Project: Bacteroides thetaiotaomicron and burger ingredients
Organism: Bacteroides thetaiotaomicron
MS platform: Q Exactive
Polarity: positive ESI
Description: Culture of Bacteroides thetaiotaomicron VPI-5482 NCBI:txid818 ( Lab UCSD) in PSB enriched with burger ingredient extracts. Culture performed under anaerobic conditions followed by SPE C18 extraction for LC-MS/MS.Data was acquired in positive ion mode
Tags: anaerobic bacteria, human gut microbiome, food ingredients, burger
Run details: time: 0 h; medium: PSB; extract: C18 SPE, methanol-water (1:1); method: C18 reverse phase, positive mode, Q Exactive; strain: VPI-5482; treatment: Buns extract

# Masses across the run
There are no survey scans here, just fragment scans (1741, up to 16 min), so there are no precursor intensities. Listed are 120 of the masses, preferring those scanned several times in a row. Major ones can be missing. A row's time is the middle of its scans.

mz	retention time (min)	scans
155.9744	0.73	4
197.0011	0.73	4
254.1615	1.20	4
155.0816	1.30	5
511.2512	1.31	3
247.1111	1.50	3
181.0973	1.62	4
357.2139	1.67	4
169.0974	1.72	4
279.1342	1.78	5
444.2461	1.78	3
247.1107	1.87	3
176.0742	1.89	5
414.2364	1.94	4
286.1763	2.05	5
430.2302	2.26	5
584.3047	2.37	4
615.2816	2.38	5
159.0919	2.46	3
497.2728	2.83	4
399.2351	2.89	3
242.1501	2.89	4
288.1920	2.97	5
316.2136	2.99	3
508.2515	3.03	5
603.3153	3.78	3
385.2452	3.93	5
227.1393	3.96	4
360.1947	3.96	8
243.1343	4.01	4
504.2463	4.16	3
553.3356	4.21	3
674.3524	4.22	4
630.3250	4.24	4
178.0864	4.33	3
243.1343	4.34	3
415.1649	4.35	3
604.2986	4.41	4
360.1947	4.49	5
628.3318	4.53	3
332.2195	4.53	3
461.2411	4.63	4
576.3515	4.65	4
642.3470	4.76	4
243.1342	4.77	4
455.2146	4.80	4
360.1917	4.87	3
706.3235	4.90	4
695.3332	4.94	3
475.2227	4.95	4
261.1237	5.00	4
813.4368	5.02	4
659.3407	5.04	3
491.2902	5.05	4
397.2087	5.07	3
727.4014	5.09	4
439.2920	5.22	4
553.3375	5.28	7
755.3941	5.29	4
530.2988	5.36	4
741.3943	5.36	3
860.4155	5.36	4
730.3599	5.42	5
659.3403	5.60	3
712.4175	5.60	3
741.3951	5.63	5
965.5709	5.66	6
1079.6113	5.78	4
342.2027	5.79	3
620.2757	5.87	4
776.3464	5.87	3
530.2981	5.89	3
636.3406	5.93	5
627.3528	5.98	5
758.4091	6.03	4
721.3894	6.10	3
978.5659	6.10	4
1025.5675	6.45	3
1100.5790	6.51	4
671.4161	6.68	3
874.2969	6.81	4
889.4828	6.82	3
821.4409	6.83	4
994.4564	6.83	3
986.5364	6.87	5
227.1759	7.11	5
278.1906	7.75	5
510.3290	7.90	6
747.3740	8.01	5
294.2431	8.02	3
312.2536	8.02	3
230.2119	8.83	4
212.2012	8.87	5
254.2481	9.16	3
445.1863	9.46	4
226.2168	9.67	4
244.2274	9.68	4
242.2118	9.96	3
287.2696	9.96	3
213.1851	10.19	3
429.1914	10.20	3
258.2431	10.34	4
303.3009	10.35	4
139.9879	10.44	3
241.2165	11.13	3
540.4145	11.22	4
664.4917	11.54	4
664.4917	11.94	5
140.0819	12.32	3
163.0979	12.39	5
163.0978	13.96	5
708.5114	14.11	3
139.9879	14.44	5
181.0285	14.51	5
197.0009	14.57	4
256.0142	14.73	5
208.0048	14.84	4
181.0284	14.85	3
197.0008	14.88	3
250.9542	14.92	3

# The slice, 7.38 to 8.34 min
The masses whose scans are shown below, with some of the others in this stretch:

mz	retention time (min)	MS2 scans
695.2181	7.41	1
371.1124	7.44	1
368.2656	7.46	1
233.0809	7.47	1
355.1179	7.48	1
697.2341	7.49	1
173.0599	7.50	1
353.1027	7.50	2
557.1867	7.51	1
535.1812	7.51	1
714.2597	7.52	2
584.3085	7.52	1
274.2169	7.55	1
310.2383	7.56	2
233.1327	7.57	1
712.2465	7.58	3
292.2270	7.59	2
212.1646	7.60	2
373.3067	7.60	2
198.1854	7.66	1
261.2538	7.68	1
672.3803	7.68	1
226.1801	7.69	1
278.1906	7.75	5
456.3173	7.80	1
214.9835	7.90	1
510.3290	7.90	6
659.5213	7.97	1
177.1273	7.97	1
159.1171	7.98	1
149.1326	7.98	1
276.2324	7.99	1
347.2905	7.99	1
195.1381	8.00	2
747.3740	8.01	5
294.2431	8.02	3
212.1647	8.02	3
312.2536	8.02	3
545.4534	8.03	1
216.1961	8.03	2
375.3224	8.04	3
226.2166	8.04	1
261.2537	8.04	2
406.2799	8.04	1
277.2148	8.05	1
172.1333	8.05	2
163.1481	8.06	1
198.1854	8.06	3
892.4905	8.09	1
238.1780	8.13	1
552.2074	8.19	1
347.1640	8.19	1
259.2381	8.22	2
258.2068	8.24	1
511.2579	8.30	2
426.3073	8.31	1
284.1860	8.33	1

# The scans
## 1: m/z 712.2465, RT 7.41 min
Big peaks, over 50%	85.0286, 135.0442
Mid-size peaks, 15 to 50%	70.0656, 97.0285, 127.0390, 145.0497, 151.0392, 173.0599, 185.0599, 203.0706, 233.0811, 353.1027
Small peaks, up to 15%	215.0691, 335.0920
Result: C32H42NO17+; most likely C32H38O17 as [M+NH4]+. No structure assigned. Likely class: Lignan glycosides.
Fragment ions:
- 353.1027 C20H17O6+
- 335.0920 C20H15O5+
- 233.0811 C13H13O4+
- 203.0706 C12H11O3+
- 185.0599 C12H9O2+
- 173.0599 C11H9O2+
- 151.0392 C8H7O3+
- 145.0497 C6H9O4+
- 135.0442 C8H7O2+
- 127.0390 C6H7O3+
- 97.0285 C5H5O2+
- 85.0286 C4H5O2+
Possible structures for C32H38O17 [M+NH4]+ (probability):
- Sesaminol glucosyl-(1->2)-glucoside, OCC1OC(OC2C(Oc3cc4c(cc3C3OCC5C(c6ccc7c(c6)OCO7)OCC35)OCO4)OC(CO)C(O)C2O)C(O)C(O)C1O 15%
- OCC1OC(OC2C(CO)OC(Oc3cc4c(cc3C3OCC5C(c6ccc7c(c6)OCO7)OCC35)OCO4)C(O)C2O)C(O)C(O)C1O 14%
- OCC1OC(OC2C(O)C(CO)OC(Oc3cc4c(cc3C3OCC5C(c6ccc7c(c6)OCO7)OCC35)OCO4)C2O)C(O)C(O)C1O 11%
- Neocuscutoside C, OCC1OC(OCC2OC(Oc3cc4c(cc3C3OCC5C(c6ccc7c(c6)OCO7)OCC35)OCO4)C(O)C(O)C2O)C(O)C(O)C1O 5%
- none of these 55%

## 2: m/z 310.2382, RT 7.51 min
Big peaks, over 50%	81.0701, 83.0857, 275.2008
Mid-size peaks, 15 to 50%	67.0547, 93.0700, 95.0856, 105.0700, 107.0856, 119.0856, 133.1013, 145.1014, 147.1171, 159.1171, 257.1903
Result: Composition C18H32NO3+; not identified further.
Fragment ions:
- 275.2008 C18H27O2+ loss of H2O + NH3
- 257.1903 C18H25O+ loss of 2 H2O + NH3
- 159.1171 C12H15+
- 147.1171 C11H15+
- 145.1014 C11H13+
- 133.1013 C10H13+
- 119.0856 C9H11+
- 107.0856 C8H11+
- 105.0700 C8H9+
- 95.0856 C7H11+
- 93.0700 C7H9+
- 83.0857 C6H11+
- 81.0701 C6H9+
- 67.0547 C5H7+

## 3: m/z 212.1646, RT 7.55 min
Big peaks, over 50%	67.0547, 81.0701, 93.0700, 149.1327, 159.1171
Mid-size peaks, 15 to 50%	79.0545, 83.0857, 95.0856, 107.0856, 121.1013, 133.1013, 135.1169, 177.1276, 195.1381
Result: Composition C12H22NO2+; not identified further.
Fragment ions:
- 195.1381 C12H19O2+ loss of NH3
- 177.1276 C12H17O+ loss of H2O + NH3
- 159.1171 C12H15+ loss of 2 H2O + NH3
- 149.1327 C11H17+ loss of CH5NO2
- 135.1169 C10H15+ loss of C2H7NO2
- 133.1013 C10H13+
- 121.1013 C9H13+ loss of C3H9NO2
- 107.0856 C8H11+
- 95.0856 C7H11+
- 93.0700 C7H9+
- 83.0857 C6H11+
- 81.0701 C6H9+
- 79.0545 C6H7+
- 67.0547 C5H7+

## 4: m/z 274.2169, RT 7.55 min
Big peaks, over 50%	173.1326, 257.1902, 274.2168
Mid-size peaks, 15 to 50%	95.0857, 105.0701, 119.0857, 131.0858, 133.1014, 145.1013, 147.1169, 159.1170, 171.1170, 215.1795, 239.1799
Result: Composition C18H28NO+; not identified further.
Fragment ions:
- 274.2168 C18H28NO+ (precursor)
- 257.1902 C18H25O+ loss of NH3
- 239.1799 C18H23+ loss of H2O + NH3
- 215.1795 C16H23+ loss of C2H5NO
- 173.1326 C13H17+
- 171.1170 C13H15+
- 159.1170 C12H15+
- 147.1169 C11H15+
- 145.1013 C11H13+
- 133.1014 C10H13+
- 131.0858 C10H11+
- 119.0857 C9H11+
- 105.0701 C8H9+
- 95.0857 C7H11+

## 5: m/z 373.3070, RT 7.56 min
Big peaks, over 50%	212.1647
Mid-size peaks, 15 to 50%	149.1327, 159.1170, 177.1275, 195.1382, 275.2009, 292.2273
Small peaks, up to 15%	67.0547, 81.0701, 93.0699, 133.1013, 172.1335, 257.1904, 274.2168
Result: Small ions: 172.1335 C9H18NO2+, 159.1170 C12H15+, 149.1327 C11H17+, 133.1013 C10H13+, 93.0699 C7H9+, 81.0701 C6H9+, 67.0547 C5H7+. Candidate ion formulas, none certain: C20H41N2O4+ 0.25.

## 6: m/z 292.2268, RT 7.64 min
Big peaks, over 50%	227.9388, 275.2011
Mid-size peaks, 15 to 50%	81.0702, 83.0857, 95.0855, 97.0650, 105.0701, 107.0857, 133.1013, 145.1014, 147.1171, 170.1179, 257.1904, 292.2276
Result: Tentatively the lipid FA 18:4;O amide (C18H29NO2, [M+H]+).
Fragment ions:
- 292.2276 C18H30NO2+ (precursor)
- 275.2011 C18H27O2+ loss of NH3
- 257.1904 C18H25O+ loss of H2O + NH3
- 170.1179 C9H16NO2+
- 147.1171 C11H15+
- 145.1014 C11H13+
- 133.1013 C10H13+
- 107.0857 C8H11+
- 105.0701 C8H9+
- 97.0650 C6H9O+
- 95.0855 C7H11+
- 83.0857 C6H11+
- 81.0702 C6H9+

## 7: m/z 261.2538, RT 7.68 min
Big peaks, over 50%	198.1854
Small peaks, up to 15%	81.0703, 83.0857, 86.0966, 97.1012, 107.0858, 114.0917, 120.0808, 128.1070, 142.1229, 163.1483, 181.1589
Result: Ion formula probably C14H33N2O2+.
Fragment ions:
- 198.1854 C12H24NO+

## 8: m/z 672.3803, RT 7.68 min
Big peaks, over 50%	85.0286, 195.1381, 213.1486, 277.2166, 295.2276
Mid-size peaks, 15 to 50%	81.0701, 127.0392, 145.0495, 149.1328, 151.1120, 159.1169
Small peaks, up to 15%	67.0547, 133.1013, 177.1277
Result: Candidate ion formulas, none certain: C30H58NO15+ 0.86. Assuming C30H58NO15+: fragment formulas: 295.2276 C18H31O3+, 277.2166 C18H29O2+, 213.1486 C12H21O3+, 195.1381 C12H19O2+, 177.1277 C12H17O+, 159.1169 C12H15+, 151.1120 C10H15O+, 149.1328 C11H17+, 145.0495 C6H9O4+, 133.1013 C10H13+, 127.0392 C6H7O3+, 85.0286 C4H5O2+, 81.0701 C6H9+, 67.0547 C5H7+.

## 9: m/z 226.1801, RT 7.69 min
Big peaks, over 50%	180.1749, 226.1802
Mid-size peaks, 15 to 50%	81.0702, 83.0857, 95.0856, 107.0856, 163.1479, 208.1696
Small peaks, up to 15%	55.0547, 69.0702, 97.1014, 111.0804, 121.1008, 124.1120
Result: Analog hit: FA 13:1;O2 | [M+H-H2O]+ | delta -0.9840 | +HN -O. (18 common, 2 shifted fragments) That gives C13H24NO2+. The link is tentative.
Fragment ions:
- 226.1802 C13H24NO2+ (precursor)
- 180.1749 C12H22N+ loss of CH2O2
- 163.1479 C12H19+ loss of CH5NO2
- 124.1120 C8H14N+
- 121.1008 C9H13+
- 111.0804 C7H11O+
- 107.0856 C8H11+
- 97.1014 C7H13+
- 95.0856 C7H11+
- 83.0857 C6H11+
- 81.0702 C6H9+
- 69.0702 C5H9+
- 55.0547 C4H7+

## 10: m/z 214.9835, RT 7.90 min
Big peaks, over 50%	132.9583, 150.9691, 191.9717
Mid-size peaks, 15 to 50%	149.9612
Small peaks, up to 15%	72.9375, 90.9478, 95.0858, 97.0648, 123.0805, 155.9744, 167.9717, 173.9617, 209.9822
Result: Likely inorganic or metal-containing ion.

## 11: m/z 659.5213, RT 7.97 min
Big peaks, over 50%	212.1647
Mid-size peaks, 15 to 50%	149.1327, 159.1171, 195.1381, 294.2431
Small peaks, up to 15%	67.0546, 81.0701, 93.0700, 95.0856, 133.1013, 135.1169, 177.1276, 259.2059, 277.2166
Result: Small ions: 159.1171 C12H15+, 149.1327 C11H17+, 135.1169 C10H15+, 133.1013 C10H13+, 95.0856 C7H11+, 93.0700 C7H9+, 81.0701 C6H9+, 67.0546 C5H7+. Candidate ion formulas, none certain: C36H71N2O8+ 0.35.

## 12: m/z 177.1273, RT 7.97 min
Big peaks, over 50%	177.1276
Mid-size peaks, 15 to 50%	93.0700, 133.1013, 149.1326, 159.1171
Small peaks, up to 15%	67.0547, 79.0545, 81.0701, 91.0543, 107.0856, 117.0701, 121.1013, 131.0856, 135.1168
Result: Composition C12H17O+; not identified further.
Fragment ions:
- 177.1276 C12H17O+ (precursor)
- 159.1171 C12H15+ loss of H2O
- 149.1326 C11H17+ loss of CO
- 135.1168 C10H15+ loss of C2H2O
- 133.1013 C10H13+ loss of C2H4O
- 131.0856 C10H11+ loss of C2H6O
- 121.1013 C9H13+ loss of C3H4O
- 117.0701 C9H9+ loss of C3H8O
- 107.0856 C8H11+ loss of C4H6O
- 93.0700 C7H9+ loss of C5H8O
- 91.0543 C7H7+ loss of C5H10O
- 81.0701 C6H9+ loss of C6H8O
- 79.0545 C6H7+ loss of C6H10O
- 67.0547 C5H7+

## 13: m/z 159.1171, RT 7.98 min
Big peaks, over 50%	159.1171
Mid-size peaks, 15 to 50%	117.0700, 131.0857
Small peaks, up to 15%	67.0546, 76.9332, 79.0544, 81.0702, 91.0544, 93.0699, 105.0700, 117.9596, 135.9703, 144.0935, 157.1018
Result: Composition C12H15+; not identified further.
Fragment ions:
- 159.1171 C12H15+ (precursor)
- 131.0857 C10H11+ loss of C2H4
- 117.0700 C9H9+ loss of C3H6
- 105.0700 C8H9+ loss of C4H6
- 91.0544 C7H7+ loss of C5H8
- 81.0702 C6H9+ loss of C6H6
- 79.0544 C6H7+ loss of C6H8
- 67.0546 C5H7+ loss of C7H8

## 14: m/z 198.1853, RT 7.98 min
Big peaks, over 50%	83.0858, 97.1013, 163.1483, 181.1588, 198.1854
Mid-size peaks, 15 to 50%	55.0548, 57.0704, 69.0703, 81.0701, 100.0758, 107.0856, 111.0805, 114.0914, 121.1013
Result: Composition C12H24NO+; not identified further.
Fragment ions:
- 198.1854 C12H24NO+ (precursor)
- 181.1588 C12H21O+ loss of NH3
- 163.1483 C12H19+ loss of H2O + NH3
- 121.1013 C9H13+
- 114.0914 C6H12NO+ loss of C6H12
- 111.0805 C7H11O+ loss of C5H13N
- 107.0856 C8H11+
- 100.0758 C5H10NO+ loss of C7H14
- 97.1013 C7H13+
- 83.0858 C6H11+
- 81.0701 C6H9+
- 69.0703 C5H9+
- 57.0704 C4H9+
- 55.0548 C4H7+

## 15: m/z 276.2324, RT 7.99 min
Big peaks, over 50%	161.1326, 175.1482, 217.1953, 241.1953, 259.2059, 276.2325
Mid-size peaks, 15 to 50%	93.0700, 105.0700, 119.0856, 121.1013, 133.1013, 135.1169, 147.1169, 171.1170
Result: Composition C18H30NO+; not identified further.
Fragment ions:
- 276.2325 C18H30NO+ (precursor)
- 259.2059 C18H27O+ loss of NH3
- 241.1953 C18H25+ loss of H2O + NH3
- 217.1953 C16H25+ loss of C2H5NO
- 175.1482 C13H19+
- 161.1326 C12H17+
- 147.1169 C11H15+
- 135.1169 C10H15+
- 133.1013 C10H13+
- 121.1013 C9H13+
- 119.0856 C9H11+
- 105.0700 C8H9+
- 93.0700 C7H9+

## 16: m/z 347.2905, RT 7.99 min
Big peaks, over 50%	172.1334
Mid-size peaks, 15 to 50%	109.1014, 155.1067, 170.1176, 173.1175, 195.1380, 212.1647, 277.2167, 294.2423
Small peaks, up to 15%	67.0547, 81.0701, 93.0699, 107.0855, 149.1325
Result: Ion formula probably C18H39N2O4+.
Fragment ions:
- 294.2423 C18H32NO2+ loss of 2 H2O + NH3
- 173.1175 C9H17O3+
- 172.1334 C9H18NO2+
- 170.1176 C9H16NO2+
- 155.1067 C9H15O2+
- 149.1325 C11H17+
- 109.1014 C8H13+
- 107.0855 C8H11+
- 93.0699 C7H9+
- 81.0701 C6H9+
- 67.0547 C5H7+

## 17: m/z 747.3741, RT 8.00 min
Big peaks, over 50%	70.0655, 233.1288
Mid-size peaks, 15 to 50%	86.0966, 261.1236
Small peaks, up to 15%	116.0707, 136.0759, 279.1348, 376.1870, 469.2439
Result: Composition C39H51N6O9+; not identified further. Likely class: Polypeptides.
Fragment ions:
- 376.1870 C19H26N3O5+
- 261.1236 C14H17N2O3+
- 233.1288 C13H17N2O2+
- 136.0759 C8H10NO+
- 116.0707 C5H10NO2+
- 86.0966 C5H12N+
- 70.0655 C4H8N+

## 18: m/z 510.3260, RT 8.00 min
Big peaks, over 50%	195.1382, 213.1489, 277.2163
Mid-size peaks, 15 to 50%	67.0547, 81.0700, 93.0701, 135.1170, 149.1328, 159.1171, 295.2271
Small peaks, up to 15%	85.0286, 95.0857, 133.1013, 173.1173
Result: C24H48NO10+; most likely C24H44O10 as [M+NH4]+. No structure assigned.
Fragment ions:
- 277.2163 C18H29O2+
- 213.1489 C12H21O3+
- 195.1382 C12H19O2+
- 173.1173 C9H17O3+
- 159.1171 C12H15+
- 149.1328 C11H17+
- 135.1170 C10H15+
- 133.1013 C10H13+
- 95.0857 C7H11+
- 93.0701 C7H9+
- 85.0286 C4H5O2+
- 81.0700 C6H9+
- 67.0547 C5H7+

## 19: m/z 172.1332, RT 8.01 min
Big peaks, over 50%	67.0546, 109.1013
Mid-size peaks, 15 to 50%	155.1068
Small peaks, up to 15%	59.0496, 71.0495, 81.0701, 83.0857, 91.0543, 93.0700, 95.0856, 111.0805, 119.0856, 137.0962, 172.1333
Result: Composition C9H18NO2+; not identified further.
Fragment ions:
- 172.1333 C9H18NO2+ (precursor)
- 155.1068 C9H15O2+ loss of NH3
- 137.0962 C9H13O+ loss of H2O + NH3
- 119.0856 C9H11+ loss of 2 H2O + NH3
- 111.0805 C7H11O+ loss of C2H7NO
- 109.1013 C8H13+ loss of CH5NO2
- 95.0856 C7H11+ loss of C2H7NO2
- 83.0857 C6H11+ loss of C3H7NO2
- 81.0701 C6H9+ loss of C3H9NO2
- 67.0546 C5H7+

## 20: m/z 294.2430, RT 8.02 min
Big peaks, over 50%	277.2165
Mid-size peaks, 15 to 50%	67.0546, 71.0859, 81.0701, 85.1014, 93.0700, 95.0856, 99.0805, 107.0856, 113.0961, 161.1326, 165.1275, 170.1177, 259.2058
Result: Composition C18H32NO2+; not identified further.
Fragment ions:
- 277.2165 C18H29O2+ loss of NH3
- 259.2058 C18H27O+ loss of H2O + NH3
- 170.1177 C9H16NO2+
- 165.1275 C11H17O+
- 161.1326 C12H17+
- 113.0961 C7H13O+
- 107.0856 C8H11+
- 99.0805 C6H11O+
- 95.0856 C7H11+
- 93.0700 C7H9+
- 85.1014 C6H13+
- 81.0701 C6H9+
- 71.0859 C5H11+
- 67.0546 C5H7+

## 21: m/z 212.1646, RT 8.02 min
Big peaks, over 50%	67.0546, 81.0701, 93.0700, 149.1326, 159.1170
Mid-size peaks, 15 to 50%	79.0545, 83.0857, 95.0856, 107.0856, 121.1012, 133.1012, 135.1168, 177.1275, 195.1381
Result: Composition C12H22NO2+; not identified further.
Fragment ions:
- 195.1381 C12H19O2+ loss of NH3
- 177.1275 C12H17O+ loss of H2O + NH3
- 159.1170 C12H15+ loss of 2 H2O + NH3
- 149.1326 C11H17+ loss of CH5NO2
- 135.1168 C10H15+ loss of C2H7NO2
- 133.1012 C10H13+
- 121.1012 C9H13+ loss of C3H9NO2
- 107.0856 C8H11+
- 95.0856 C7H11+
- 93.0700 C7H9+
- 83.0857 C6H11+
- 81.0701 C6H9+
- 79.0545 C6H7+
- 67.0546 C5H7+

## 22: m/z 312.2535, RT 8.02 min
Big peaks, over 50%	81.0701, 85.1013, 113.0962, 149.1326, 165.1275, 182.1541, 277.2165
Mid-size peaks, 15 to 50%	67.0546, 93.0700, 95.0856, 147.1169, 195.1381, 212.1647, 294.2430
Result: Composition C18H34NO3+; not identified further.
Fragment ions:
- 294.2430 C18H32NO2+ loss of H2O
- 277.2165 C18H29O2+ loss of H2O + NH3
- 212.1647 C12H22NO2+
- 195.1381 C12H19O2+
- 182.1541 C11H20NO+
- 165.1275 C11H17O+
- 149.1326 C11H17+
- 147.1169 C11H15+
- 113.0962 C7H13O+
- 95.0856 C7H11+
- 93.0700 C7H9+
- 85.1013 C6H13+
- 81.0701 C6H9+
- 67.0546 C5H7+

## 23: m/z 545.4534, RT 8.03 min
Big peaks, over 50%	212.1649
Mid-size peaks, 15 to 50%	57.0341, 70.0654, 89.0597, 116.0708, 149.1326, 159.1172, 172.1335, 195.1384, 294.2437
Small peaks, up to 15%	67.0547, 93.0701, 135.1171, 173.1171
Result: Candidate ion formulas, none certain: C30H61N2O6+ 0.83. Assuming C30H61N2O6+: fragments: 294.2437 C18H32NO2+, 212.1649 C12H22NO2+, 195.1384 C12H19O2+, 173.1171 C9H17O3+, 172.1335 C9H18NO2+, 159.1172 C12H15+, 149.1326 C11H17+, 135.1171 C10H15+, 116.0708 C5H10NO2+, 93.0701 C7H9+, 70.0654 C4H8N+, 67.0547 C5H7+, 57.0341 C3H5O+.

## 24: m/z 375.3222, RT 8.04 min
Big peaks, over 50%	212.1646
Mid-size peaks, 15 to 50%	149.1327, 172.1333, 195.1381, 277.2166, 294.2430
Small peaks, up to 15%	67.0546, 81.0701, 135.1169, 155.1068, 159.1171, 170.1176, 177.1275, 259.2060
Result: Small ions: 172.1333 C9H18NO2+, 170.1176 C9H16NO2+, 159.1171 C12H15+, 155.1068 C9H15O2+, 149.1327 C11H17+, 135.1169 C10H15+, 81.0701 C6H9+, 67.0546 C5H7+. Candidate ion formulas, none certain: C20H43N2O4+ 0.33.

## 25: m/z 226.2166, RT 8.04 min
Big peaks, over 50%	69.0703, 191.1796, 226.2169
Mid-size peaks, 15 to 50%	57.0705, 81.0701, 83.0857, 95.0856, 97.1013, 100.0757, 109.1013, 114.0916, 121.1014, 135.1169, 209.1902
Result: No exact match. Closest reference: FA 18:1 amide ([M+H]+ 282.2791), shifted by -56.0626 (-C4H8). 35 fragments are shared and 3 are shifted. Formula C14H27NO, [M+H]+. Likely change: C4H8 fewer (shorter chain).
Fragment ions:
- 226.2169 C14H28NO+ (precursor)
- 209.1902 C14H25O+ loss of NH3
- 191.1796 C14H23+ loss of H2O + NH3
- 121.1014 C9H13+
- 114.0916 C6H12NO+
- 109.1013 C8H13+
- 100.0757 C5H10NO+
- 97.1013 C7H13+
- 95.0856 C7H11+
- 83.0857 C6H11+
- 81.0701 C6H9+
- 69.0703 C5H9+
- 57.0705 C4H9+

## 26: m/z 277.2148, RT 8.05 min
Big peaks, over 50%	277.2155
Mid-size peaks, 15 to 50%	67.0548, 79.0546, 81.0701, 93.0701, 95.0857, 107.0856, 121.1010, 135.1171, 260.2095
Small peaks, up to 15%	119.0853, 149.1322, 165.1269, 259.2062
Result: Small ions: 149.1322 C11H17+, 135.1171 C10H15+, 121.1010 C9H13+, 119.0853 C9H11+, 107.0856 C8H11+, 95.0857 C7H11+, 93.0701 C7H9+, 81.0701 C6H9+, 79.0546 C6H7+, 67.0548 C5H7+.

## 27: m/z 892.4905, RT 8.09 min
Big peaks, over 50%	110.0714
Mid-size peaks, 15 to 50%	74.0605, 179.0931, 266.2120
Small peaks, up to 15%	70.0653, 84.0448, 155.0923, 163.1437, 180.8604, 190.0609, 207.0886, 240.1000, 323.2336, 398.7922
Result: Small ions: 163.1437 C7H19N2O2+, 110.0714 C5H8N3+, 84.0448 C4H6NO+, 74.0605 C3H8NO+, 70.0653 C4H8N+.

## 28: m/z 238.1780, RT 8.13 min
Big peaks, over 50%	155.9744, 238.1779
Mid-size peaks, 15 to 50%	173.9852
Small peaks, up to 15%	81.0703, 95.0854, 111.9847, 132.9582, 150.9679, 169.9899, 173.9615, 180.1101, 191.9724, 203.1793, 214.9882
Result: Composition C12H25NNaO2+; not identified further. Another ion of the same compound would help confirm this. Some main peaks are unassigned, so the spectrum may be mixed.

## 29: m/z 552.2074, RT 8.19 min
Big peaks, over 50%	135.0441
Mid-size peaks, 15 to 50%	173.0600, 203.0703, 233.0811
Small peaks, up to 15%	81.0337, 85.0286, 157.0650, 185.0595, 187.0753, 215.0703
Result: Tentatively COc1cc(OC2OCC3C(c4ccc5c(c4)OCO5)OCC23)ccc1OC1OC(CO)C(O)C(O)C1O or a related isomer (C26H30O12, [M+NH4]+).
Fragment ions:
- 233.0811 C13H13O4+
- 215.0703 C13H11O3+
- 203.0703 C12H11O3+
- 187.0753 C12H11O2+
- 185.0595 C12H9O2+
- 173.0600 C11H9O2+
- 135.0441 C8H7O2+
- 85.0286 C4H5O2+
- 81.0337 C5H5O+

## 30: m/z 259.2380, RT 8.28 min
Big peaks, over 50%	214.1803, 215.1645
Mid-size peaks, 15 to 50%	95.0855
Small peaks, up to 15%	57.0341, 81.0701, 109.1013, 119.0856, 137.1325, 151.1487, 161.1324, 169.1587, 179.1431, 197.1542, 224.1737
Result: Ion formula probably C14H31N2O2+. The call may need more than this one scan.
Fragment ions:
- 214.1803 C12H24NO2+ loss of C2H7N
- 151.1487 C11H19+
- 137.1325 C10H17+
- 119.0856 C9H11+
- 109.1013 C8H13+
- 95.0855 C7H11+
- 81.0701 C6H9+
- 57.0341 C3H5O+

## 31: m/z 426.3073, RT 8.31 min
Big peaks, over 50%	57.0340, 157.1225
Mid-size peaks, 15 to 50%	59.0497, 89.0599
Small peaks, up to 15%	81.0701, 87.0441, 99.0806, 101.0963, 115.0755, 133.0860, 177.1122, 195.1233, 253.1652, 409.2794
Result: C20H44NO8+; most likely C20H40O8 as [M+NH4]+. No structure assigned. Likely class: Organooxygen compounds.
Fragment ions:
- 409.2794 C20H41O8+ loss of NH3
- 253.1652 C11H25O6+
- 195.1233 C8H19O5+
- 177.1122 C8H17O4+
- 157.1225 C9H17O2+
- 133.0860 C6H13O3+
- 115.0755 C6H11O2+
- 101.0963 C6H13O+
- 99.0806 C6H11O+
- 89.0599 C4H9O2+
- 81.0701 C6H9+
- 59.0497 C3H7O+
- 57.0340 C3H5O+
Possible structures for C20H40O8 [M+NH4]+ (probability):
- C=CCOCC(C)OCC(C)OCC(C)OCCOCCOCCOCCO (in silico) 18%
- none of these 82%

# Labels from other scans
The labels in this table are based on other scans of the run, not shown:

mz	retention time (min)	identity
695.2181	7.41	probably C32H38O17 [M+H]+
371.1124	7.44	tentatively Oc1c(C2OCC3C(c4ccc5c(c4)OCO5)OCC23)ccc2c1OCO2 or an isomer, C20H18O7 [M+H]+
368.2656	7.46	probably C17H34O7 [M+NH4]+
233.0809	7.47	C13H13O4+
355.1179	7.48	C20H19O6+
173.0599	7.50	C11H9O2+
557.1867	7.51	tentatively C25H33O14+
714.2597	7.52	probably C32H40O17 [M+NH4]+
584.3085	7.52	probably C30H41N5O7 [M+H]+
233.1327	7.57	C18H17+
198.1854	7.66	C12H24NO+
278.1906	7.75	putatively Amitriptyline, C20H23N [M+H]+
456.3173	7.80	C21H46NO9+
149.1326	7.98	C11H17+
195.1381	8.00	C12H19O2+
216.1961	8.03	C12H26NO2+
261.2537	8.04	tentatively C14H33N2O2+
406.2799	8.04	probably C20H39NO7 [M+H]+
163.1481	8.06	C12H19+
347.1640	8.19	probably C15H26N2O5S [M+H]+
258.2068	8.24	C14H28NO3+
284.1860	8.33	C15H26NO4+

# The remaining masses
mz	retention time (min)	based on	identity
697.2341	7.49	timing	probably [M+H]+ of the molecule that gives 714.2597 (C32H40O17)
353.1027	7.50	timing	probably [M+H-H2O]+ of the molecule that gives 371.1124 (C20H18O7)
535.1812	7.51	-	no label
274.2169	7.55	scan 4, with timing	probably [M+H-H2O]+ of the molecule that gives 292.2270 (tentatively FA 18:4;O amide)
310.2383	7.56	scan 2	C18H32NO3+
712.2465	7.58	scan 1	probably C32H38O17 [M+NH4]+
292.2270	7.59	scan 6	tentatively FA 18:4;O amide, C18H29NO2 [M+H]+
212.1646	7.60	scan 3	C12H22NO2+
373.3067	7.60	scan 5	no label
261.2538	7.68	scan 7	tentatively C14H33N2O2+
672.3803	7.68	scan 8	no label
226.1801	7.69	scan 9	C13H24NO2+
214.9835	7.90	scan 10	probably an inorganic or metal-containing ion
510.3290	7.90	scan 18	probably C24H44O10 [M+NH4]+
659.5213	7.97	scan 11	no label
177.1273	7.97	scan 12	C12H17O+
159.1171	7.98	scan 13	C12H15+
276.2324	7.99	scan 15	C18H30NO+
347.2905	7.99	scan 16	tentatively C18H39N2O4+
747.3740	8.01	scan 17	C39H51N6O9+
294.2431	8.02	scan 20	C18H32NO2+
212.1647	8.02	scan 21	C12H22NO2+
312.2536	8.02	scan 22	C18H34NO3+
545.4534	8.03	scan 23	no label
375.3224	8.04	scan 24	no label
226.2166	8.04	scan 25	probably C14H27NO [M+H]+
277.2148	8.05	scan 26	no label
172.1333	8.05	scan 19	C9H18NO2+
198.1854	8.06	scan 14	C12H24NO+
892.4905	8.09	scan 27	no label
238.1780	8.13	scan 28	probably C12H25NNaO2+ (the spectrum may be mixed)
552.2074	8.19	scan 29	tentatively COc1cc(OC2OCC3C(c4ccc5c(c4)OCO5)OCC23)ccc1OC1OC(CO)C(O)C(O)C1O or an isomer, C26H30O12 [M+NH4]+
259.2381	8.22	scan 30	tentatively C14H31N2O2+
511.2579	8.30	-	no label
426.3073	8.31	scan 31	probably C20H40O8 [M+NH4]+

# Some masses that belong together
- At 7.44 min, 2 masses probably come from one molecule, tentatively Oc1c(C2OCC3C(c4ccc5c(c4)OCO5)OCC23)ccc2c1OCO2 or an isomer (C20H18O7): 371.1124 [M+H]+ and 353.1027 [M+H-H2O]+.
- At 7.52 min, 2 masses probably come from one molecule, C32H40O17: 714.2597 [M+NH4]+ and 697.2341 [M+H]+.
- At 7.59 min, 2 masses probably come from one molecule, tentatively FA 18:4;O amide (C18H29NO2): 292.2270 [M+H]+ and 274.2169 [M+H-H2O]+.